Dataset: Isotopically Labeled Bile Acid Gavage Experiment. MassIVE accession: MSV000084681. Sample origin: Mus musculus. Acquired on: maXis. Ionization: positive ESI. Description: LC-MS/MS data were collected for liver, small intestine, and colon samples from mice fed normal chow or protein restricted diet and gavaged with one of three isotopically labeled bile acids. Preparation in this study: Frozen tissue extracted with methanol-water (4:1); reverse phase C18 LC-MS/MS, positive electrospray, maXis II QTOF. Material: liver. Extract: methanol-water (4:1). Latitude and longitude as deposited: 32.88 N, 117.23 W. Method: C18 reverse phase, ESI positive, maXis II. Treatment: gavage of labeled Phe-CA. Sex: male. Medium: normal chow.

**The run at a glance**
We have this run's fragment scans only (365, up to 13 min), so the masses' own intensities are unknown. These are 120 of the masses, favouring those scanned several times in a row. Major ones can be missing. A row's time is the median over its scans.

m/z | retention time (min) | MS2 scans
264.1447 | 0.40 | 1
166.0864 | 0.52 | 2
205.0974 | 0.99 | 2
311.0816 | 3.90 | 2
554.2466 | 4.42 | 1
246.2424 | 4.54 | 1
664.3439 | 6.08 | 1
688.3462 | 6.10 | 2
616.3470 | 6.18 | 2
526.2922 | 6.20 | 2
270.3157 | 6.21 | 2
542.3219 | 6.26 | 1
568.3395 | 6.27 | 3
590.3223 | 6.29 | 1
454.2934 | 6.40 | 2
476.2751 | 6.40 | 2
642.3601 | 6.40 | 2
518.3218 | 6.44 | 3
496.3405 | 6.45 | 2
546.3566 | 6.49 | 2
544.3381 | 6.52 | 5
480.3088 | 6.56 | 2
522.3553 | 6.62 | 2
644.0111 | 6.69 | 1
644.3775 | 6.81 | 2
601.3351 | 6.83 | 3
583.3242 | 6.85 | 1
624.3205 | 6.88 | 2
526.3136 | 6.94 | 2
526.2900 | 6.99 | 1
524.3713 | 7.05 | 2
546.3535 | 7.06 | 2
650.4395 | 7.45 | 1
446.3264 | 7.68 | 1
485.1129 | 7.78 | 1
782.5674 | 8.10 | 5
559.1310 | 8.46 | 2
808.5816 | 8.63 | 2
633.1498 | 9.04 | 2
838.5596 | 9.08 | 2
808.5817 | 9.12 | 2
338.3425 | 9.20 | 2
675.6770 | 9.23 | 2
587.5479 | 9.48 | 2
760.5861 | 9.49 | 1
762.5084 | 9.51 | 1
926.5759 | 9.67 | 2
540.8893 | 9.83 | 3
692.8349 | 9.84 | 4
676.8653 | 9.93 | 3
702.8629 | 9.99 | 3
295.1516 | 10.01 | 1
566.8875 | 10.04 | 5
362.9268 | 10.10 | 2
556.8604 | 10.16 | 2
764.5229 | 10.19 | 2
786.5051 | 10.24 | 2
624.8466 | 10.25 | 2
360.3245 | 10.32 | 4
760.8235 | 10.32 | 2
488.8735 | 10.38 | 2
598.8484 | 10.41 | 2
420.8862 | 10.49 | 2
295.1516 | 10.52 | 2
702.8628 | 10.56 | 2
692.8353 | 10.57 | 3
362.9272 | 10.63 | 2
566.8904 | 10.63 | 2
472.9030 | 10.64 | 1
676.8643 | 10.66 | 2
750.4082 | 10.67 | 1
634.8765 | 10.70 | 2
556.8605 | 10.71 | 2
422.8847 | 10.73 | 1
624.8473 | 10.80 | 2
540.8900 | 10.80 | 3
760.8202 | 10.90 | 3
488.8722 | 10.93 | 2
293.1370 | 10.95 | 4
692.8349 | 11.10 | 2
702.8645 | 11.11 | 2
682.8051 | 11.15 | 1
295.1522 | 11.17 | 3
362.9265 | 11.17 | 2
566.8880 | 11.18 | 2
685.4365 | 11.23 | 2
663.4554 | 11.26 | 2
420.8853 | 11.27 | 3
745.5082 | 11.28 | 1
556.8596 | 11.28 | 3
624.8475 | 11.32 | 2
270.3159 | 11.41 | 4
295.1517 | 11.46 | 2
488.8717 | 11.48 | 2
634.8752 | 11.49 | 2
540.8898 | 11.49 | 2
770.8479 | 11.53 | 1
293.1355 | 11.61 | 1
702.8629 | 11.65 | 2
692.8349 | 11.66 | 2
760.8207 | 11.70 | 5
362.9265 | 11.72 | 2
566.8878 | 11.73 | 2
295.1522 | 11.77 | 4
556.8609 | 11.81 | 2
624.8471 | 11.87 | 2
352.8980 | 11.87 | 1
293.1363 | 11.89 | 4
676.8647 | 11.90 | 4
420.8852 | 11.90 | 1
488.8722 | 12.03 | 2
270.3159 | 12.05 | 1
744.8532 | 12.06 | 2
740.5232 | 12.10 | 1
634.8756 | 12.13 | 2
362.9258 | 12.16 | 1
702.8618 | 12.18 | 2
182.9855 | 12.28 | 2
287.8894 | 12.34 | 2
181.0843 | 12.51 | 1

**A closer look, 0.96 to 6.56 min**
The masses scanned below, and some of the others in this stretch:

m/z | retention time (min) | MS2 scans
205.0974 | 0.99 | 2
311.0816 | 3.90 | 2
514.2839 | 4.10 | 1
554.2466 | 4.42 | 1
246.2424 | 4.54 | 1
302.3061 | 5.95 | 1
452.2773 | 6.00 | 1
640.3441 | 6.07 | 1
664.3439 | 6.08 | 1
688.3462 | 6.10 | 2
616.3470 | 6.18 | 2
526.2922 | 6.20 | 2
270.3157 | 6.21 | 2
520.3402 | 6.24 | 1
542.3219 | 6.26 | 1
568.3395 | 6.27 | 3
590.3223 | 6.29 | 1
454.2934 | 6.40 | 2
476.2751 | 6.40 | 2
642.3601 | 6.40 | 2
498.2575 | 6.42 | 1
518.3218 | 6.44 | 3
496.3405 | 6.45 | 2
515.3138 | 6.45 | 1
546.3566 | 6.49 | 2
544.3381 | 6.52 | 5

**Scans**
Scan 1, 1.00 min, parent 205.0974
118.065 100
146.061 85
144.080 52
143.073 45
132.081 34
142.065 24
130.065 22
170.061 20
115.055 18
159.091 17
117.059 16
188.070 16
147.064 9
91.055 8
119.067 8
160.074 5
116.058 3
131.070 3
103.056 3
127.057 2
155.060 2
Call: Neutral formula C11H12N2O2 ([M+H]+); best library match Tryptophan, SMILES NC(Cc1c[nH]c2ccccc12)C(=O)O.
Fragment ions: 188.070 = C11H10NO2+ loss of NH3 | 170.061 = C11H8NO+ loss of H2O + NH3 | 159.091 = C10H11N2+ tryptophan immonium | 146.061 = C9H8NO+ loss of C2H5NO | 144.080 = C10H10N+ loss of CH3NO2 | 143.073 = C10H9N+• | 142.065 = C10H8N+ loss of CH5NO2 | 132.081 = C9H10N+ (*Cc1c[nH]c2ccccc12) | 130.065 = C9H8N+ indolylmethyl (quinolinium) | 118.065 = C8H8N+ (*c1c[nH]c2ccccc12) | 115.055 = C9H7+ loss of C2H6N2O2 | 91.055 = C7H7+ loss of C4H6N2O2

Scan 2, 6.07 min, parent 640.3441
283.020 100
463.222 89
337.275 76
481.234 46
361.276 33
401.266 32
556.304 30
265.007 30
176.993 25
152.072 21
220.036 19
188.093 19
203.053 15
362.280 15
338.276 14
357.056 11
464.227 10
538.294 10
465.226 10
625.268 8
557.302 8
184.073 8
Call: Tentative composition C29H55NO12P+.

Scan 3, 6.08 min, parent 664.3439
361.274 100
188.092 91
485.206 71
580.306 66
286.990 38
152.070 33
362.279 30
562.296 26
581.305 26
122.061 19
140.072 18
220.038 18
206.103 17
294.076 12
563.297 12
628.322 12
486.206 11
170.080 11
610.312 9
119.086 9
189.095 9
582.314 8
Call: Likely formula C31H54NO12P ([M+H]+, ion C31H55NO12P+).
Candidates for C31H54NO12P [M+H]+, with the chance of each: CCCCCC=CCC=CCC=CCC=CCCCC(=O)OC(CO)COP(=O)(O)OCCNCC1(O)OCC(O)C(O)C1O (in silico) 0.14 | CCCCCC=CCC=CCC=CCC=CCCCC(=O)OCC(O)COP(=O)(O)OCCNCC1(O)OCC(O)C(O)C1O (in silico) 0.06 | not listed 0.80
Fragment ions: 361.274 = C23H37O3+ | 294.076 = C17H12NO4+ | 220.038 = C7H11NO5P+ | 206.103 = C8H16NO5+ | 188.092 = C8H14NO4+ | 152.070 = C8H10NO2+ | 140.072 = C7H10NO2+ | 122.061 = C7H8NO+ | 119.086 = C9H11+

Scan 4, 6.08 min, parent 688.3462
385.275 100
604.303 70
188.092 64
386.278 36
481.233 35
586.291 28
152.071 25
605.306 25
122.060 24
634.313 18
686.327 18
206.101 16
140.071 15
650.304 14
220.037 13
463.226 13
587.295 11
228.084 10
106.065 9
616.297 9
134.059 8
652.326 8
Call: Tentatively CCC=CCC=CCC=CCC=CCC=CCC=CCCC(=O)OC(CO)COP(=O)(O)OCCNCC1(O)OCC(O)C(O)C1O or a related isomer (C33H54NO12P, [M+H]+).
Candidates for C33H54NO12P [M+H]+, with the chance of each: CCC=CCC=CCC=CCC=CCC=CCC=CCCC(=O)OC(CO)COP(=O)(O)OCCNCC1(O)OCC(O)C(O)C1O 0.37 | CCC=CCC=CCC=CCC=CCC=CCC=CCCC(=O)OCC(O)COP(=O)(O)OCCNCC1(O)OCC(O)C(O)C1O 0.33 | not listed 0.30
Fragment ions: 652.326 = C33H51NO10P+ loss of 2 H2O | 634.313 = C33H49NO9P+ loss of 3 H2O | 604.303 = C32H47NO8P+ | 586.291 = C29H47O10P+• | 463.226 = C25H36O6P+ | 385.275 = C25H37O3+ | 220.037 = C7H11NO5P+ | 188.092 = C8H14NO4+ | 152.071 = C8H10NO2+ | 140.071 = C7H10NO2+ | 122.060 = C7H8NO+ | 106.065 = C7H8N+

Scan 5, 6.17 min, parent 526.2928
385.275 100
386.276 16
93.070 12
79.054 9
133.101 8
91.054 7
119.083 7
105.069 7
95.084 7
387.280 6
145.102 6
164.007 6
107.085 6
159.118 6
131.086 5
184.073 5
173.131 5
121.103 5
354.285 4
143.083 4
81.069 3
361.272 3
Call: The ion is C27H45NO7P+.
Fragment ions: 385.275 = C25H37O3+ loss of C2H8NO4P | 184.073 = C5H15NO4P+ | 145.102 = C11H13+ | 133.101 = C10H13+ | 131.086 = C10H11+ | 107.085 = C8H11+ | 105.069 = C8H9+ | 93.070 = C7H9+ | 91.054 = C7H7+ | 79.054 = C6H7+

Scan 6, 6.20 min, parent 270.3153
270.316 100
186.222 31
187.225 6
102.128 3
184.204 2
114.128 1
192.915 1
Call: The ion is C18H40N+. Possibly formed in the source.
Fragment ions: 270.316 = precursor | 186.222 = C12H28N+ loss of C6H12 | 114.128 = C7H16N+ loss of C11H24 | 102.128 = C6H16N+ loss of C12H24

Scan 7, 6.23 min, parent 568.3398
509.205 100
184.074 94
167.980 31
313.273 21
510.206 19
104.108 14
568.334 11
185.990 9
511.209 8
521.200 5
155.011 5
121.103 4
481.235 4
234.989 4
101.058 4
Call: Fragments are those of a lysophosphatidylcholine. Mass fits LPC 22:6, C30H50NO7P, as [M+H]+.
Fragment ions: 568.334 = precursor | 481.235 = C25H38O7P+ loss of C5H13N | 313.273 = C19H37O3+ | 184.074 = C5H15NO4P+ | 155.011 = C3H8O5P+

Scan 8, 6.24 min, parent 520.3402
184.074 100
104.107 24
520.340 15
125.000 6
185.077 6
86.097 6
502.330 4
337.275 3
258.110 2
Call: [M+H]+ of LPC 18:2, C26H50NO7P (rule-based lipid annotation).
Fragment ions: 520.340 = precursor | 502.330 = C26H49NO6P+ loss of H2O | 184.074 = C5H15NO4P+ | 125.000 = C2H6O4P+ | 104.107 = C5H14NO+ | 86.097 = C5H12N+

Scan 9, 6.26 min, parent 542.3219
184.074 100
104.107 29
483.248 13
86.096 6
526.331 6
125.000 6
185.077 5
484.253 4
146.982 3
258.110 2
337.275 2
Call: Elutes with scan 8, and the two masses fit one molecule, C26H50NO7P, as [M+H]+ there and [M+Na]+ here. That would make the ion C26H50NNaO7P+.
Fragment ions: 483.248 = C23H41NaO7P+ loss of C3H9N | 104.107 = C5H14NO+ | 86.096 = C5H12N+

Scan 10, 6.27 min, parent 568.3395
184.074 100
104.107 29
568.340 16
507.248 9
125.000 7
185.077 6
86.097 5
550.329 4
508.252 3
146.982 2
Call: Probably LPC 22:6, C30H50NO7P, as [M+H]+.
Fragment ions: 568.340 = precursor | 550.329 = C30H49NO6P+ loss of H2O | 184.074 = C5H15NO4P+ | 125.000 = C2H6O4P+ | 104.107 = C5H14NO+ | 86.097 = C5H12N+

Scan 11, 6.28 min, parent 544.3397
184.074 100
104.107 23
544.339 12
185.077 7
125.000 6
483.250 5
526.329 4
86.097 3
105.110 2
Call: lysophosphatidylcholine; LPC 20:4; C28H50NO7P; [M+H]+. Double-bond position and branching are not determined.
Fragment ions: 544.339 = precursor | 184.074 = C5H15NO4P+ | 125.000 = C2H6O4P+ | 104.107 = C5H14NO+

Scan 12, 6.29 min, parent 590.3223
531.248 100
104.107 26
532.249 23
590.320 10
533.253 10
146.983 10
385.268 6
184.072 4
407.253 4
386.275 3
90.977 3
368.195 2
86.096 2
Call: Comes out with scan 7, and the two masses fit one molecule, C30H50NO7P, as [M+H]+ there and [M+Na]+ here. A weak lead: LPC 22:6, C30H50NO7P, [M+Na]+.
Fragment ions: 590.320 = precursor | 531.248 = C27H41NaO7P+ loss of C3H9N | 104.107 = C5H14NO+

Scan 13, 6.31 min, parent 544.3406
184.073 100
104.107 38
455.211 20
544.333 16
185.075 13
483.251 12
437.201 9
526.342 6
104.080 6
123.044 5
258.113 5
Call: Fragments are those of a lysophosphatidylcholine. Mass fits LPC 20:4, C28H50NO7P, as [M+H]+.
Fragment ions: 258.113 = C15H16NO3+ | 184.073 = C5H15NO4P+ | 123.044 = C7H7O2+ | 104.107 = C5H14NO+

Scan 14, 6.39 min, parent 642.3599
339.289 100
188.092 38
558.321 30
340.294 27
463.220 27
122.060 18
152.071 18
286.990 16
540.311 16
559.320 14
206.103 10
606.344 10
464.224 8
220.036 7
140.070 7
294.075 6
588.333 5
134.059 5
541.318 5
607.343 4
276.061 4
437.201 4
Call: Unassigned.

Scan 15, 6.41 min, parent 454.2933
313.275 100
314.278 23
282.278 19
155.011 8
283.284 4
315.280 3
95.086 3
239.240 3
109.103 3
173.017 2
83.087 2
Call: Lipid: LPE 16:0 (C21H44NO7P, [M+H]+).
Fragment ions: 313.275 = C19H37O3+ loss of C2H8NO4P | 155.011 = C3H8O5P+

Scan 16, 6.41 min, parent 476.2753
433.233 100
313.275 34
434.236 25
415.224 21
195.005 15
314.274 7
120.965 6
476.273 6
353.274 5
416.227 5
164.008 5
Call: Elutes with scan 15, and the two masses fit one molecule, C21H44NO7P, as [M+H]+ there and [M+Na]+ here. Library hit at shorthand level: LPE 16:0 | C21H44NO7P | [M+Na]+.
Fragment ions: 476.273 = precursor | 433.233 = C19H39NaO7P+ loss of C2H5N | 164.008 = C2H8NNaO4P+

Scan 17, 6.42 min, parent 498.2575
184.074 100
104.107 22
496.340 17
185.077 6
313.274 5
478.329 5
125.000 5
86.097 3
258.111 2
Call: Comes out with scan 15, and the two masses fit one molecule, C21H44NO7P, as [M+H]+ there and [M+2Na-H]+ here. From this scan alone: Ranked ion formulas (unconfirmed): C25H37N3NaO6+ 0.12.

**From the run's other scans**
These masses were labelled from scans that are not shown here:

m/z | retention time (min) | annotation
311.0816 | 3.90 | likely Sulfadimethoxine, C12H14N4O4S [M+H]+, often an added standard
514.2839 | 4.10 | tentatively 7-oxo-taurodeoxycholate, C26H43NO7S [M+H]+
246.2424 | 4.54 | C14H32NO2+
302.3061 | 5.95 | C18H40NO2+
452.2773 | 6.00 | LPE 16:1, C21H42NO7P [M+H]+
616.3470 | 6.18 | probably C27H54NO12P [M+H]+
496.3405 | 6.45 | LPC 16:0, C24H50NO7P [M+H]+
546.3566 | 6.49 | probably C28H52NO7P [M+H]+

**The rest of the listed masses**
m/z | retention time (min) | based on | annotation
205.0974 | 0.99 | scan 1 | putatively Tryptophan, C11H12N2O2 [M+H]+
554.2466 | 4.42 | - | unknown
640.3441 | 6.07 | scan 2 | tentatively C29H55NO12P+
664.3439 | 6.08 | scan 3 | probably C31H54NO12P [M+H]+
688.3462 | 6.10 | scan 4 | tentatively CCC=CCC=CCC=CCC=CCC=CCC=CCCC(=O)OC(CO)COP(=O)(O)OCCNCC1(O)OCC(O)C(O)C1O or an isomer, C33H54NO12P [M+H]+
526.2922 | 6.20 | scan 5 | C27H45NO7P+
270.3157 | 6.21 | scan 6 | C18H40N+
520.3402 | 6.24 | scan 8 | LPC 18:2, C26H50NO7P [M+H]+
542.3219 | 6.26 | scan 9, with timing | probably [M+Na]+ of the molecule that gives 520.3402 (LPC 18:2)
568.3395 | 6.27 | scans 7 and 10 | LPC 22:6, C30H50NO7P [M+H]+
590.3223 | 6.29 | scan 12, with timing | probably [M+Na]+ of the molecule that gives 568.3395 (LPC 22:6)
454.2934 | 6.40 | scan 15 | LPE 16:0, C21H44NO7P [M+H]+
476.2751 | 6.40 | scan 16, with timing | probably [M+Na]+ of the molecule that gives 454.2934 (LPE 16:0)
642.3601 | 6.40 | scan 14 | unknown
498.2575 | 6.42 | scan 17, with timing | probably [M+2Na-H]+ of the molecule that gives 454.2934 (LPE 16:0)
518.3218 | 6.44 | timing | probably [M+Na]+ of the molecule that gives 496.3405 (LPC 16:0)
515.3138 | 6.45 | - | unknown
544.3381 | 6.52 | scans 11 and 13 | LPC 20:4, C28H50NO7P [M+H]+

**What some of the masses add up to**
- At 6.24 min, 2 masses probably come from one molecule, LPC 18:2 (C26H50NO7P): 520.3402 [M+H]+ and 542.3219 [M+Na]+.
- At 6.27 min, 2 masses probably come from one molecule, LPC 22:6 (C30H50NO7P): 568.3395 [M+H]+ and 590.3223 [M+Na]+.
- At 6.40 min, 3 masses probably come from one molecule, LPE 16:0 (C21H44NO7P): 454.2934 [M+H]+, 476.2751 [M+Na]+ and 498.2575 [M+2Na-H]+.
- At 6.45 min, 2 masses probably come from one molecule, LPC 16:0 (C24H50NO7P): 496.3405 [M+H]+ and 518.3218 [M+Na]+.